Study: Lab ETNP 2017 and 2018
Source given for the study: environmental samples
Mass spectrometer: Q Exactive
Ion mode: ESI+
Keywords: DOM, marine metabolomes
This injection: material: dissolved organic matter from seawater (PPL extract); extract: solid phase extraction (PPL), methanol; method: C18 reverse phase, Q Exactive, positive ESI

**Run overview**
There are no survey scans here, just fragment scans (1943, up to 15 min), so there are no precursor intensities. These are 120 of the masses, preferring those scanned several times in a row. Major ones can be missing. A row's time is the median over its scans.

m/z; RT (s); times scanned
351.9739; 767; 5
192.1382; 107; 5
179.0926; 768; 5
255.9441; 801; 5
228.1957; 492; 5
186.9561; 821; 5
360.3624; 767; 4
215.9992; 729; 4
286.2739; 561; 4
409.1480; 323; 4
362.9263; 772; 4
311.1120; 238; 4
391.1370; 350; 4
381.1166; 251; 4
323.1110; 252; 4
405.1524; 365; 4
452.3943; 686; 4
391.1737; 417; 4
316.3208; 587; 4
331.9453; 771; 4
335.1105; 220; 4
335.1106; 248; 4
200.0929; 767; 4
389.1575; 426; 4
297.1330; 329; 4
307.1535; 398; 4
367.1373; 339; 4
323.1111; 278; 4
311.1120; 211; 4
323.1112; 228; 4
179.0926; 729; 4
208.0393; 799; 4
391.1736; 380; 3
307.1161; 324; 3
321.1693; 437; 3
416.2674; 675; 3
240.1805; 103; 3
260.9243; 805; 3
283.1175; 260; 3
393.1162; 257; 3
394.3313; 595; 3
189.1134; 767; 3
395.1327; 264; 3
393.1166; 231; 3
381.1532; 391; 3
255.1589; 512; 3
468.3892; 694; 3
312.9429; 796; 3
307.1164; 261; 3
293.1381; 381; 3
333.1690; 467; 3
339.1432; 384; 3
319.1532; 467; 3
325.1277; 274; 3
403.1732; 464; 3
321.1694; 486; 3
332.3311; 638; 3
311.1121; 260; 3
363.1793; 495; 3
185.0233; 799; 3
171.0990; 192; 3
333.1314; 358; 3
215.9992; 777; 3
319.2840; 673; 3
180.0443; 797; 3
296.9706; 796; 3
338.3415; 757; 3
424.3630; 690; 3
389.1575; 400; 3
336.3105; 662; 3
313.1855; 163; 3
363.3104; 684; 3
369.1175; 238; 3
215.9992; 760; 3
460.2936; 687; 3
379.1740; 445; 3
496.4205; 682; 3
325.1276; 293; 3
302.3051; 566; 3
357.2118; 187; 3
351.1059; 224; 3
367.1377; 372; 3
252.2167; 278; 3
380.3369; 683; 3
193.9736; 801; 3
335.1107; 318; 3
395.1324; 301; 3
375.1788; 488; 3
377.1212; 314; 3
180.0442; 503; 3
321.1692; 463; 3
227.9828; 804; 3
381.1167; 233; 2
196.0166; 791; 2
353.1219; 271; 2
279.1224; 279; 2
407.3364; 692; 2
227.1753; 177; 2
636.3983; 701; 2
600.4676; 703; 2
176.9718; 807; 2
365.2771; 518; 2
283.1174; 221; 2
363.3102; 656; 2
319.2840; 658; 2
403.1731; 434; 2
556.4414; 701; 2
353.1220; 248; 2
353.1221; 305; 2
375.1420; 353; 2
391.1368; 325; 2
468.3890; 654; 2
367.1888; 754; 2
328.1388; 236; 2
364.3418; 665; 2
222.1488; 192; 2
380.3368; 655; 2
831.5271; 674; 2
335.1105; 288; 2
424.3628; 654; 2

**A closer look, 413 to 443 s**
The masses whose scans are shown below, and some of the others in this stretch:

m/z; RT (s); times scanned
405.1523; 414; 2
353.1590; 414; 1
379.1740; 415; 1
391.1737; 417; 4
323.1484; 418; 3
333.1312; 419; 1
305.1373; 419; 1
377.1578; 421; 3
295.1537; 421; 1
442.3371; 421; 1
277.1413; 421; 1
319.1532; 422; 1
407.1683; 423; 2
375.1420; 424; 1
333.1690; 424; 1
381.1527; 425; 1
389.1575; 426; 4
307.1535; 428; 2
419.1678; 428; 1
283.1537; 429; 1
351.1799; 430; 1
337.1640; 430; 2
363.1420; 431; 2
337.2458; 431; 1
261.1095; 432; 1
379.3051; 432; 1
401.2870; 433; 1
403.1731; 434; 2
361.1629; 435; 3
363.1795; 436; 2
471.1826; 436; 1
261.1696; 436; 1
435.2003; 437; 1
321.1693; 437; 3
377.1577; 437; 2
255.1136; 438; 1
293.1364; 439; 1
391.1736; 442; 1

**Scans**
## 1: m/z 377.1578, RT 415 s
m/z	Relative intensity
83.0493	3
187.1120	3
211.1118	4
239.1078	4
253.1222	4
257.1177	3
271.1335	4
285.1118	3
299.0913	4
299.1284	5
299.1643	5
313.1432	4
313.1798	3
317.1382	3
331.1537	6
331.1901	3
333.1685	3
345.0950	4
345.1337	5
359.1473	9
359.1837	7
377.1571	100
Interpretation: Tentative composition C20H25O7+. A better scan would help confirm this.
Peak assignments: 377.1571: C20H25O7+ (precursor); 345.1337: C19H21O6+; 331.1537: C19H23O5+; 317.1382: C18H21O5+; 313.1432: C19H21O4+; 299.1643: C19H23O3+; 299.1284: C18H19O4+; 299.0913: C17H15O5+; 285.1118: C17H17O4+; 271.1335: C17H19O3+; 257.1177: C16H17O3+; 253.1222: C17H17O2+; 211.1118: C15H15O+; 187.1120: C13H15O+; 83.0493: C5H7O+

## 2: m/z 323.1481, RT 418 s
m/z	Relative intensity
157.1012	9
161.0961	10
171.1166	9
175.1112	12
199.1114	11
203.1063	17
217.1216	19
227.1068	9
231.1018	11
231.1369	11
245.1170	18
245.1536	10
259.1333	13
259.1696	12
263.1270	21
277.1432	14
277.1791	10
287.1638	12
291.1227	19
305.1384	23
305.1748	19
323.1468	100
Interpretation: Neutral losses: H2O to 305.1384, CH4O to 291.1227, CH2O2 to 277.1432, C2H4O2 to 263.1270. By mass alone: 171.1166 C13H15+, 157.1012 C12H13+.

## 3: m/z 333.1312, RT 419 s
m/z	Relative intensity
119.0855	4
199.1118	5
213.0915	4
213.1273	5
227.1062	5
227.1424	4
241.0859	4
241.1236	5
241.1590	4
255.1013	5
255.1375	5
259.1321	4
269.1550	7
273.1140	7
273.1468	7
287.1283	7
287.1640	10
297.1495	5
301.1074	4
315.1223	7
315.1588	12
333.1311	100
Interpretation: Neutral losses: C2H2O3 to 259.1321. By mass alone: 119.0855 C9H11+.

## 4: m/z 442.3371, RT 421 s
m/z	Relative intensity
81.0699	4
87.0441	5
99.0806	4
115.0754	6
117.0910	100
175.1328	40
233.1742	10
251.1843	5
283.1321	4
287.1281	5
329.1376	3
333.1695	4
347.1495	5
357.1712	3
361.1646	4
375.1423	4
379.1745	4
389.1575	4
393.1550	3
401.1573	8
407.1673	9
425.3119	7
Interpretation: Likely PPG (7), CC(O)COC(C)COC(C)COC(C)COC(C)COC(C)COC(C)CO (C21H44O8, [M+NH4]+).
Peak assignments: 425.3119: C21H45O8+; 251.1843: C12H27O5+; 233.1742: C12H25O4+; 175.1328: C9H19O3+; 117.0910: C6H13O2+; 115.0754: C6H11O2+; 87.0441: C4H7O2+
Chance of each structure for C21H44O8 [M+NH4]+: PPG (7), CC(O)COC(C)COC(C)COC(C)COC(C)COC(C)COC(C)CO: 0.72; CC(O)COCC(C)OCC(C)OCC(C)OCC(C)OCC(C)OCC(C)O: 0.04; not listed: 0.24

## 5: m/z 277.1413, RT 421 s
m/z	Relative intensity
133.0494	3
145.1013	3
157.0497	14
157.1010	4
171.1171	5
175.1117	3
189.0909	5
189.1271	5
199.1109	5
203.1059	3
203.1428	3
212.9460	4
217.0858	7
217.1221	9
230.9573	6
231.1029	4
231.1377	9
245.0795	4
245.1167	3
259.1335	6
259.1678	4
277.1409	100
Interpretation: By mass alone: 157.1010 C12H13+, 157.0497 C7H9O4+, 133.0494 C5H9O4+.

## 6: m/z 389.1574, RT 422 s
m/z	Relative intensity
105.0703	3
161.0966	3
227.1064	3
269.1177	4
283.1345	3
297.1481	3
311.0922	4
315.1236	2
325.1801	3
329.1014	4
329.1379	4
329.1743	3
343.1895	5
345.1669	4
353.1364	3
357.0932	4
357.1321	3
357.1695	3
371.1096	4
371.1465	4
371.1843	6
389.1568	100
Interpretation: Tentative composition C19H26NaO7+. A better scan would help confirm this.
Peak assignments: 389.1568: C19H26NaO7+ (precursor); 371.1465: C19H24NaO6+; 345.1669: C18H26NaO5+; 329.1379: C19H21O5+; 315.1236: C18H19O5+; 297.1481: C19H21O3+; 269.1177: C17H17O3+; 227.1064: C15H15O2+; 161.0966: C11H13O+; 105.0703: C8H9+

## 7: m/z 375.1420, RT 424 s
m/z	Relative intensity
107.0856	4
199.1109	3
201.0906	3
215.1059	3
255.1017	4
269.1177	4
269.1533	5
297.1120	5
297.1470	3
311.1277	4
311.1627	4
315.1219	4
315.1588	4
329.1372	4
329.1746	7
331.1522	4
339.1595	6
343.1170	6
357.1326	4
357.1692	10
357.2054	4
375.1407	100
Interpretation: Tentative composition C18H24NaO7+. This ion alone may not settle the call.
Peak assignments: 375.1407: C18H24NaO7+ (precursor); 331.1522: C17H24NaO5+; 315.1219: C18H19O5+; 297.1470: C17H22NaO3+; 297.1120: C18H17O4+; 269.1177: C17H17O3+; 255.1017: C16H15O3+; 215.1059: C14H15O2+; 201.0906: C13H13O2+; 199.1109: C14H15O+; 107.0856: C8H11+

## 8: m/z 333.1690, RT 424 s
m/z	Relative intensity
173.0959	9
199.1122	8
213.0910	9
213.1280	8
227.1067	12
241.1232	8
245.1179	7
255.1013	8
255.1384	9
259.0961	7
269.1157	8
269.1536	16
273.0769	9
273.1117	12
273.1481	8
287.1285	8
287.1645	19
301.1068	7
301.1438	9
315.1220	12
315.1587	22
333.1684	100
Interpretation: Ion formula C19H25O5+; adduct and structure open.
Peak assignments: 333.1684: C19H25O5+ (precursor); 315.1587: C19H23O4+; 301.1438: C18H21O4+; 287.1645: C18H23O3+; 287.1285: C17H19O4+; 273.1481: C17H21O3+; 273.1117: C16H17O4+; 269.1536: C18H21O2+; 259.0961: C15H15O4+; 255.1384: C17H19O2+; 255.1013: C16H15O3+; 245.1179: C15H17O3+; 227.1067: C15H15O2+; 213.1280: C15H17O+; 213.0910: C14H13O2+; 199.1122: C14H15O+; 173.0959: C12H13O+

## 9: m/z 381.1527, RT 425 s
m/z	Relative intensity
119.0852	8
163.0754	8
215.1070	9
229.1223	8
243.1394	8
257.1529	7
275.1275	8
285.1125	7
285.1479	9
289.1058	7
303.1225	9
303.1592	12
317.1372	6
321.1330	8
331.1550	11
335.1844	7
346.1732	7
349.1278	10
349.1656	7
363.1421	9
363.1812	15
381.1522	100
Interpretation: Tentative composition C19H25O8+. A better scan would help confirm this.
Peak assignments: 381.1522: C19H25O8+ (precursor); 349.1278: C18H21O7+; 321.1330: C17H21O6+; 303.1592: C18H23O4+; 303.1225: C17H19O5+; 285.1479: C18H21O3+; 285.1125: C17H17O4+; 275.1275: C16H19O4+; 257.1529: C17H21O2+; 229.1223: C15H17O2+; 215.1070: C14H15O2+; 163.0754: C10H11O2+; 119.0852: C9H11+

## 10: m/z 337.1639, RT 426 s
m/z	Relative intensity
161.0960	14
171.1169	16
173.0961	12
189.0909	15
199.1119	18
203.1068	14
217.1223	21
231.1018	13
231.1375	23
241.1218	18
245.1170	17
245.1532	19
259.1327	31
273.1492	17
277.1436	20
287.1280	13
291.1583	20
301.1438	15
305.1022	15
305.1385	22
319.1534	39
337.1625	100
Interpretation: Ion formula C18H25O6+; adduct and structure open.
Peak assignments: 337.1625: C18H25O6+ (precursor); 319.1534: C18H23O5+; 305.1385: C17H21O5+; 301.1438: C18H21O4+; 291.1583: C17H23O4+; 287.1280: C17H19O4+; 277.1436: C16H21O4+; 273.1492: C17H21O3+; 259.1327: C16H19O3+; 245.1532: C16H21O2+; 245.1170: C15H17O3+; 241.1218: C16H17O2+; 231.1375: C15H19O2+; 231.1018: C14H15O3+; 217.1223: C14H17O2+; 203.1068: C13H15O2+; 199.1119: C14H15O+; 189.0909: C12H13O2+; 173.0961: C12H13O+; 171.1169: C13H15+; 161.0960: C11H13O+

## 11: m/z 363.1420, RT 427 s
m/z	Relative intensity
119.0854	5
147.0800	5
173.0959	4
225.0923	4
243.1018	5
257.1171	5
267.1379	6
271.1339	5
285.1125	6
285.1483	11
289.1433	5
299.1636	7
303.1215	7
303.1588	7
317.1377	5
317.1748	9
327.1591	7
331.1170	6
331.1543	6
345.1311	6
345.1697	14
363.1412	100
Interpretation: Neutral losses: H2O to 345.1311, CH4O to 331.1170, CH2O2 to 317.1377, C2H4O2 to 303.1215. By mass alone: 147.0800 C10H11O+, 119.0854 C9H11+.

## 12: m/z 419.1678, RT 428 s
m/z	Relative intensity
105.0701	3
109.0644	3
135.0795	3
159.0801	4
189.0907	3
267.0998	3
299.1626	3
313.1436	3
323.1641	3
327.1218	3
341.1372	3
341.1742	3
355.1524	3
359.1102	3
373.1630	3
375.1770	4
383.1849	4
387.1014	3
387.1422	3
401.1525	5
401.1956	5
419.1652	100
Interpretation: Ion formula C20H28NaO8+; adduct and structure open. This ion alone may not settle the call.
Peak assignments: 419.1652: C20H28NaO8+ (precursor); 387.1422: C19H24NaO7+; 375.1770: C19H28NaO6+; 373.1630: C19H26NaO6+; 359.1102: C17H20NaO7+; 355.1524: C19H24NaO5+; 341.1372: C20H21O5+; 327.1218: C19H19O5+; 313.1436: C19H21O4+; 299.1626: C17H24NaO3+; 267.0998: C15H16NaO3+; 189.0907: C12H13O2+; 159.0801: C11H11O+; 135.0795: C9H11O+; 109.0644: C7H9O+; 105.0701: C8H9+

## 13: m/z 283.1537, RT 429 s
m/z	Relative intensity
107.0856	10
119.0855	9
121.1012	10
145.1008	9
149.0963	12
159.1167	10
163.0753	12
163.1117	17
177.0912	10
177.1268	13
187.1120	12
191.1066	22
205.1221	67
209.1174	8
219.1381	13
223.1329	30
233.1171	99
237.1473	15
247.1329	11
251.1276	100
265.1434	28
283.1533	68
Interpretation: Likely formula C15H22O5 ([M+H]+, ion C15H23O5+).
Peak assignments: 283.1533: C15H23O5+ (precursor); 265.1434: C15H21O4+; 251.1276: C14H19O4+; 247.1329: C15H19O3+; 233.1171: C14H17O3+; 223.1329: C13H19O3+; 219.1381: C14H19O2+; 209.1174: C12H17O3+; 205.1221: C13H17O2+; 191.1066: C12H15O2+; 187.1120: C13H15O+; 177.1268: C12H17O+; 177.0912: C11H13O2+; 163.1117: C11H15O+; 163.0753: C10H11O2+; 159.1167: C12H15+; 149.0963: C10H13O+; 145.1008: C11H13+; 121.1012: C9H13+; 119.0855: C9H11+; 107.0856: C8H11+

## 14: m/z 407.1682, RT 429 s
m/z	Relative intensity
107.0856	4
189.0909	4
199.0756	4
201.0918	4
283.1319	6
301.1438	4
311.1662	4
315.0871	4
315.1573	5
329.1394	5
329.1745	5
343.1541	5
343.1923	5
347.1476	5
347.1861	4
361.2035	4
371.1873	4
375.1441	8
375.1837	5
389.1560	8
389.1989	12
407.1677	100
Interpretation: Tentative composition C21H27O8+. A better scan would help confirm this.
Peak assignments: 407.1677: C21H27O8+ (precursor); 375.1441: C20H23O7+; 343.1541: C20H23O5+; 329.1745: C20H25O4+; 301.1438: C18H21O4+; 283.1319: C18H19O3+; 201.0918: C13H13O2+; 199.0756: C13H11O2+; 189.0909: C12H13O2+; 107.0856: C8H11+

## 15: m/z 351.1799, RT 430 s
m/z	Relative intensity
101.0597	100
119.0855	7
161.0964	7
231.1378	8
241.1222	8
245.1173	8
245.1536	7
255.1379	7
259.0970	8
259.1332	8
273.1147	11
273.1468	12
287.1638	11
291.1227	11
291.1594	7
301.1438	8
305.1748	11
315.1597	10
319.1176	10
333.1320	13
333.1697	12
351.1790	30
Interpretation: Ion formula C19H27O6+; adduct and structure open.
Peak assignments: 351.1790: C19H27O6+ (precursor); 333.1697: C19H25O5+; 315.1597: C19H23O4+; 305.1748: C18H25O4+; 301.1438: C18H21O4+; 291.1594: C17H23O4+; 291.1227: C16H19O5+; 287.1638: C18H23O3+; 259.1332: C16H19O3+; 255.1379: C17H19O2+; 245.1536: C16H21O2+; 245.1173: C15H17O3+; 241.1222: C16H17O2+; 231.1378: C15H19O2+; 161.0964: C11H13O+; 119.0855: C9H11+; 101.0597: C5H9O2+
Chance of each structure for C19H26O6 [M+H]+: Paecilomycine A, C=C1CC2OC(=O)C(C)C2C(C)(CC(=O)O)C1CCC(C)=CC(=O)O: 0.15; not listed: 0.85

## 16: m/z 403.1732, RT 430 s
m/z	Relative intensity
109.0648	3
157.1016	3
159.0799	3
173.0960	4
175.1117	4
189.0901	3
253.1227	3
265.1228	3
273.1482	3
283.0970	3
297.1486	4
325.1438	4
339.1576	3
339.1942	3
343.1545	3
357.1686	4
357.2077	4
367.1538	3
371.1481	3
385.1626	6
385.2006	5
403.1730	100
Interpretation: Tentative composition C20H28NaO7+. A better scan would help confirm this.
Peak assignments: 403.1730: C20H28NaO7+ (precursor); 385.1626: C20H26NaO6+; 343.1545: C20H23O5+; 339.1576: C19H24NaO4+; 325.1438: C20H21O4+; 297.1486: C19H21O3+; 283.0970: C17H15O4+; 273.1482: C17H21O3+; 265.1228: C18H17O2+; 253.1227: C17H17O2+; 189.0901: C12H13O2+; 175.1117: C12H15O+; 173.0960: C12H13O+; 159.0799: C11H11O+; 157.1016: C12H13+; 109.0648: C7H9O+

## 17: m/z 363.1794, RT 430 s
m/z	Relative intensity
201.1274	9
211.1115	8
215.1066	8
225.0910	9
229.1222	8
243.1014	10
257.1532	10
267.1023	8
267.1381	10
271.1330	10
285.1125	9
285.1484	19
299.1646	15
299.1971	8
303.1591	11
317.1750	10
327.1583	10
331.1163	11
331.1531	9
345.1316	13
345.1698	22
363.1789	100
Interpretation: Likely formula C20H26O6 ([M+H]+, ion C20H27O6+).
Peak assignments: 363.1789: C20H27O6+ (precursor); 345.1698: C20H25O5+; 331.1531: C19H23O5+; 327.1583: C20H23O4+; 317.1750: C19H25O4+; 303.1591: C18H23O4+; 299.1646: C19H23O3+; 285.1484: C18H21O3+; 285.1125: C17H17O4+; 271.1330: C17H19O3+; 267.1381: C18H19O2+; 267.1023: C17H15O3+; 257.1532: C17H21O2+; 243.1014: C15H15O3+; 229.1222: C15H17O2+; 215.1066: C14H15O2+; 211.1115: C15H15O+; 201.1274: C14H17O+

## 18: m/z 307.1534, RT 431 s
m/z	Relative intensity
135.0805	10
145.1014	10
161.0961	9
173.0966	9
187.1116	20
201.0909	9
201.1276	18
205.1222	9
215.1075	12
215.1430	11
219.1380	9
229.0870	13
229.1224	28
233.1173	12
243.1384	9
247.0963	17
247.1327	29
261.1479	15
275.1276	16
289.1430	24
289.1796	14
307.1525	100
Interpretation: Ion formula C17H23O5+; adduct and structure open.
Peak assignments: 307.1525: C17H23O5+ (precursor); 289.1430: C17H21O4+; 275.1276: C16H19O4+; 261.1479: C16H21O3+; 247.1327: C15H19O3+; 247.0963: C14H15O4+; 243.1384: C16H19O2+; 233.1173: C14H17O3+; 229.1224: C15H17O2+; 219.1380: C14H19O2+; 215.1430: C15H19O+; 215.1075: C14H15O2+; 205.1222: C13H17O2+; 201.1276: C14H17O+; 201.0909: C13H13O2+; 187.1116: C13H15O+; 173.0966: C12H13O+; 161.0961: C11H13O+; 145.1014: C11H13+; 135.0805: C9H11O+

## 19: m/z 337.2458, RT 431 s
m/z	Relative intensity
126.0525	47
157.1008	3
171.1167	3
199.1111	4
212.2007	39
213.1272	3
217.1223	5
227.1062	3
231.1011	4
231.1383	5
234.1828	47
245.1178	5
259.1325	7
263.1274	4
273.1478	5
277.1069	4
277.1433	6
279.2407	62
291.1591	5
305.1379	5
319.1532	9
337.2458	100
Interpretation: Tentative composition C17H34N2NaO3+.
Peak assignments: 337.2458: C17H34N2NaO3+ (precursor); 279.2407: C15H32N2NaO+; 234.1828: C13H25NNaO+; 212.2007: C13H26NO+; 171.1167: C13H15+; 157.1008: C12H13+; 126.0525: C4H9NNaO2+
Chance of each structure for C17H34N2O3 [M+Na]+: 2-[3-(decanoylamino)propyl-dimethylazaniumyl]acetate, CCCCCCCCCC(=O)NCCC[N+](C)(C)CC(=O)[O-]: 0.17; CCCCCCCCCCC(=O)NCCN(CC)CC(=O)O (in silico): 0.05; not listed: 0.78

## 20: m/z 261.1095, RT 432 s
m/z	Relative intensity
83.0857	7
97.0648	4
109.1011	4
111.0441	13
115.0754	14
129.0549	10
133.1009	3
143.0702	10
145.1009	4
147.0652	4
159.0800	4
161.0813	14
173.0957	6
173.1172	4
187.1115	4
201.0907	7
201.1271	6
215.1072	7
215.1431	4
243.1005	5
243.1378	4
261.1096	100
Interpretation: Likely formula C13H18O4 ([M+Na]+, ion C13H18NaO4+).
Peak assignments: 261.1096: C13H18NaO4+ (precursor); 201.0907: C13H13O2+; 187.1115: C13H15O+; 173.1172: C9H17O3+; 173.0957: C12H13O+; 161.0813: C7H13O4+; 159.0800: C11H11O+; 147.0652: C6H11O4+; 145.1009: C11H13+; 143.0702: C7H11O3+; 133.1009: C10H13+; 129.0549: C6H9O3+; 115.0754: C6H11O2+; 111.0441: C6H7O2+; 109.1011: C8H13+; 97.0648: C6H9O+; 83.0857: C6H11+

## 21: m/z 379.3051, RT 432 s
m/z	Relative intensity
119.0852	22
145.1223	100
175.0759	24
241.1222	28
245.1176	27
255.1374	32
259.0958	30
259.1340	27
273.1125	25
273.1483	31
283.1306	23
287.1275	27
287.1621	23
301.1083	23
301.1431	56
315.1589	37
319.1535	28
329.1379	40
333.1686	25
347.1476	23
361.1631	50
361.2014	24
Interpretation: Tentative composition C20H43O6+. This spectrum alone may not be enough to confirm it.

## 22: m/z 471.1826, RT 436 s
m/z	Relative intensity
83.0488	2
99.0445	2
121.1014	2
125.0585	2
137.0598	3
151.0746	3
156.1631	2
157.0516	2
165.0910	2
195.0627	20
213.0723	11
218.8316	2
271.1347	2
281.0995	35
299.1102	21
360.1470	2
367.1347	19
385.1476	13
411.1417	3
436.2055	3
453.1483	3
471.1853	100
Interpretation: [M+Na]+ of C20H32O11; best candidate, uncertain: CC(O)CC(=O)OC(C)CC(=O)OC(C)CC(=O)OC(C)CC(=O)OC(C)CC(=O)O. Class: Carboxylic acids and derivatives.
Peak assignments: 471.1853: C20H32NaO11+ (precursor); 385.1476: C16H26NaO9+; 299.1102: C12H20NaO7+; 281.0995: C12H18NaO6+; 213.0723: C8H14NaO5+; 195.0627: C8H12NaO4+; 165.0910: C10H13O2+; 151.0746: C9H11O2+; 137.0598: C8H9O2+; 121.1014: C9H13+; 99.0445: C5H7O2+; 83.0488: C5H7O+
Chance of each structure for C20H32O11 [M+Na]+: CC(O)CC(=O)OC(C)CC(=O)OC(C)CC(=O)OC(C)CC(=O)OC(C)CC(=O)O: 0.64; not listed: 0.36

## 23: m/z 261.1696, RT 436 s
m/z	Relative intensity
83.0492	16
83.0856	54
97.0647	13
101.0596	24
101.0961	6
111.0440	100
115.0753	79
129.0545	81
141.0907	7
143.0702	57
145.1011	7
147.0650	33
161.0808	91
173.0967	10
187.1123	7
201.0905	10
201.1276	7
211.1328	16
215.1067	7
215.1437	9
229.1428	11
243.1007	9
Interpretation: Likely formula C13H24O5 ([M+H]+, ion C13H25O5+).
Peak assignments: 229.1428: C12H21O4+; 211.1328: C12H19O3+; 173.0967: C12H13O+; 161.0808: C7H13O4+; 147.0650: C6H11O4+; 145.1011: C11H13+; 143.0702: C7H11O3+; 141.0907: C8H13O2+; 129.0545: C6H9O3+; 115.0753: C6H11O2+; 111.0440: C6H7O2+; 101.0961: C6H13O+; 101.0596: C5H9O2+; 97.0647: C6H9O+; 83.0856: C6H11+; 83.0492: C5H7O+
Chance of each structure for C13H24O5 [M+H]+: 6-O-(6-hydroxyhexyl) 1-O-methyl hexanedioate, COC(=O)CCCCC(=O)OCCCCCCO: 0.10; not listed: 0.90

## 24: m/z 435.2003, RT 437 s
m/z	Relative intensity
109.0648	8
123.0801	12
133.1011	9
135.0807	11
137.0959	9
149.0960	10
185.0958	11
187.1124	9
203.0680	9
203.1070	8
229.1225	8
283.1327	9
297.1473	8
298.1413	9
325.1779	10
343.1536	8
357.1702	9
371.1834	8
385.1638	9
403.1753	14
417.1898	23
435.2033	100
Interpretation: Likely formula C23H30O8 ([M+H]+, ion C23H31O8+). A better scan would help confirm this.
Peak assignments: 435.2033: C23H31O8+ (precursor); 417.1898: C23H29O7+; 403.1753: C22H27O7+; 385.1638: C22H25O6+; 357.1702: C21H25O5+; 343.1536: C20H23O5+; 298.1413: C15H22O6+•; 283.1327: C18H19O3+; 229.1225: C15H17O2+; 203.1070: C13H15O2+; 187.1124: C13H15O+; 185.0958: C13H13O+; 149.0960: C10H13O+; 137.0959: C9H13O+; 135.0807: C9H11O+; 133.1011: C10H13+; 123.0801: C8H11O+; 109.0648: C7H9O+

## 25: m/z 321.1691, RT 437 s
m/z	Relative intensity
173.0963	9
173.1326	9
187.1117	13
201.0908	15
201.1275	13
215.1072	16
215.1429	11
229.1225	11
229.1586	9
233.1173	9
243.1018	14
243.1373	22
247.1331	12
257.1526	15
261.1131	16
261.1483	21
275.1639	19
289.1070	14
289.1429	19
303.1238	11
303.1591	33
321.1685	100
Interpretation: Likely formula C18H24O5 ([M+H]+, ion C18H25O5+).
Peak assignments: 321.1685: C18H25O5+ (precursor); 303.1591: C18H23O4+; 289.1429: C17H21O4+; 275.1639: C17H23O3+; 261.1483: C16H21O3+; 257.1526: C17H21O2+; 247.1331: C15H19O3+; 243.1373: C16H19O2+; 243.1018: C15H15O3+; 233.1173: C14H17O3+; 229.1586: C16H21O+; 229.1225: C15H17O2+; 215.1429: C15H19O+; 215.1072: C14H15O2+; 201.1275: C14H17O+; 201.0908: C13H13O2+; 187.1117: C13H15O+; 173.1326: C13H17+; 173.0963: C12H13O+

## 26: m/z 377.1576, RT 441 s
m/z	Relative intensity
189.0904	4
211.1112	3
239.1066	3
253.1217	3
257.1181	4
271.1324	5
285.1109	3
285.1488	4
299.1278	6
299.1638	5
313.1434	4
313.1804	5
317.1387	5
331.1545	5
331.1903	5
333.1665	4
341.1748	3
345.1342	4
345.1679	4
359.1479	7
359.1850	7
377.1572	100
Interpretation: Ion formula C20H25O7+; adduct and structure open.
Peak assignments: 377.1572: C20H25O7+ (precursor); 359.1479: C20H23O6+; 345.1342: C19H21O6+; 331.1545: C19H23O5+; 317.1387: C18H21O5+; 313.1434: C19H21O4+; 299.1638: C19H23O3+; 299.1278: C18H19O4+; 285.1488: C18H21O3+; 271.1324: C17H19O3+; 257.1181: C16H17O3+; 253.1217: C17H17O2+; 239.1066: C16H15O2+; 211.1112: C15H15O+; 189.0904: C12H13O2+

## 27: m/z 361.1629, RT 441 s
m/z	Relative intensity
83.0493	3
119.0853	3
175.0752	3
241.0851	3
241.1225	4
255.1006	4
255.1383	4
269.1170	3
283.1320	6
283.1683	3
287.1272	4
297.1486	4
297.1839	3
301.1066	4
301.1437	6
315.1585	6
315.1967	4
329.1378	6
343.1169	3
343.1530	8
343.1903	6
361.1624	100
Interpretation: Likely formula C20H24O6 ([M+H]+, ion C20H25O6+).
Peak assignments: 361.1624: C20H25O6+ (precursor); 343.1530: C20H23O5+; 329.1378: C19H21O5+; 315.1585: C19H23O4+; 301.1437: C18H21O4+; 301.1066: C17H17O5+; 297.1486: C19H21O3+; 287.1272: C17H19O4+; 283.1683: C19H23O2+; 283.1320: C18H19O3+; 269.1170: C17H17O3+; 255.1383: C17H19O2+; 255.1006: C16H15O3+; 241.1225: C16H17O2+; 241.0851: C15H13O3+; 175.0752: C11H11O2+; 119.0853: C9H11+; 83.0493: C5H7O+

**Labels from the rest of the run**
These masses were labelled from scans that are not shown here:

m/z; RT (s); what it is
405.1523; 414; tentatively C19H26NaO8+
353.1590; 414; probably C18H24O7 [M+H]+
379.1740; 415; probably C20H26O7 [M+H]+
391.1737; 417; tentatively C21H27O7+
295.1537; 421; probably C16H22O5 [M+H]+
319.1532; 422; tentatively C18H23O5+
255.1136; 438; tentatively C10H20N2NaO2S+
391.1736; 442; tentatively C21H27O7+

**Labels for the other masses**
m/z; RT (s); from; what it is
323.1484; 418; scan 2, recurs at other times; unknown (perhaps background, or a peak's tail)
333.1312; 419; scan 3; unknown
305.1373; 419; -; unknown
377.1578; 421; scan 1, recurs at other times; tentatively C20H25O7+ (perhaps background, or a peak's tail)
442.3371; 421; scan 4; likely PPG (7), C21H44O8 [M+NH4]+, usually a lab contaminant
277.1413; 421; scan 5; unknown
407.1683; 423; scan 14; tentatively C21H27O8+
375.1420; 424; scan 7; tentatively C18H24NaO7+
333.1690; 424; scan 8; C19H25O5+
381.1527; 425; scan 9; tentatively C19H25O8+
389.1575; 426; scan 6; tentatively C19H26NaO7+
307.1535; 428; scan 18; C17H23O5+
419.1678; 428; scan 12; probably C20H28NaO8+
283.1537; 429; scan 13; probably C15H22O5 [M+H]+
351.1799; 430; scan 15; C19H27O6+
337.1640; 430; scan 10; C18H25O6+
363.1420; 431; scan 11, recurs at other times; unknown (perhaps background, or a peak's tail)
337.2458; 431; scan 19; tentatively C17H34N2NaO3+
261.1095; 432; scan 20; probably C13H18O4 [M+Na]+
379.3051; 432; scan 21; tentatively C20H43O6+
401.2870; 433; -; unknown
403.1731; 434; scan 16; tentatively C20H28NaO7+
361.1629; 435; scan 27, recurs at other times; probably C20H24O6 [M+H]+ (perhaps background, or a peak's tail)
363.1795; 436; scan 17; probably C20H26O6 [M+H]+
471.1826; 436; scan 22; tentatively CC(O)CC(=O)OC(C)CC(=O)OC(C)CC(=O)OC(C)CC(=O)OC(C)CC(=O)O, C20H32O11 [M+Na]+
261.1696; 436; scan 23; probably C13H24O5 [M+H]+
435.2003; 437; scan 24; probably C23H30O8 [M+H]+
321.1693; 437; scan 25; probably C18H24O5 [M+H]+
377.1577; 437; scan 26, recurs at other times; C20H25O7+ (perhaps background, or a peak's tail)
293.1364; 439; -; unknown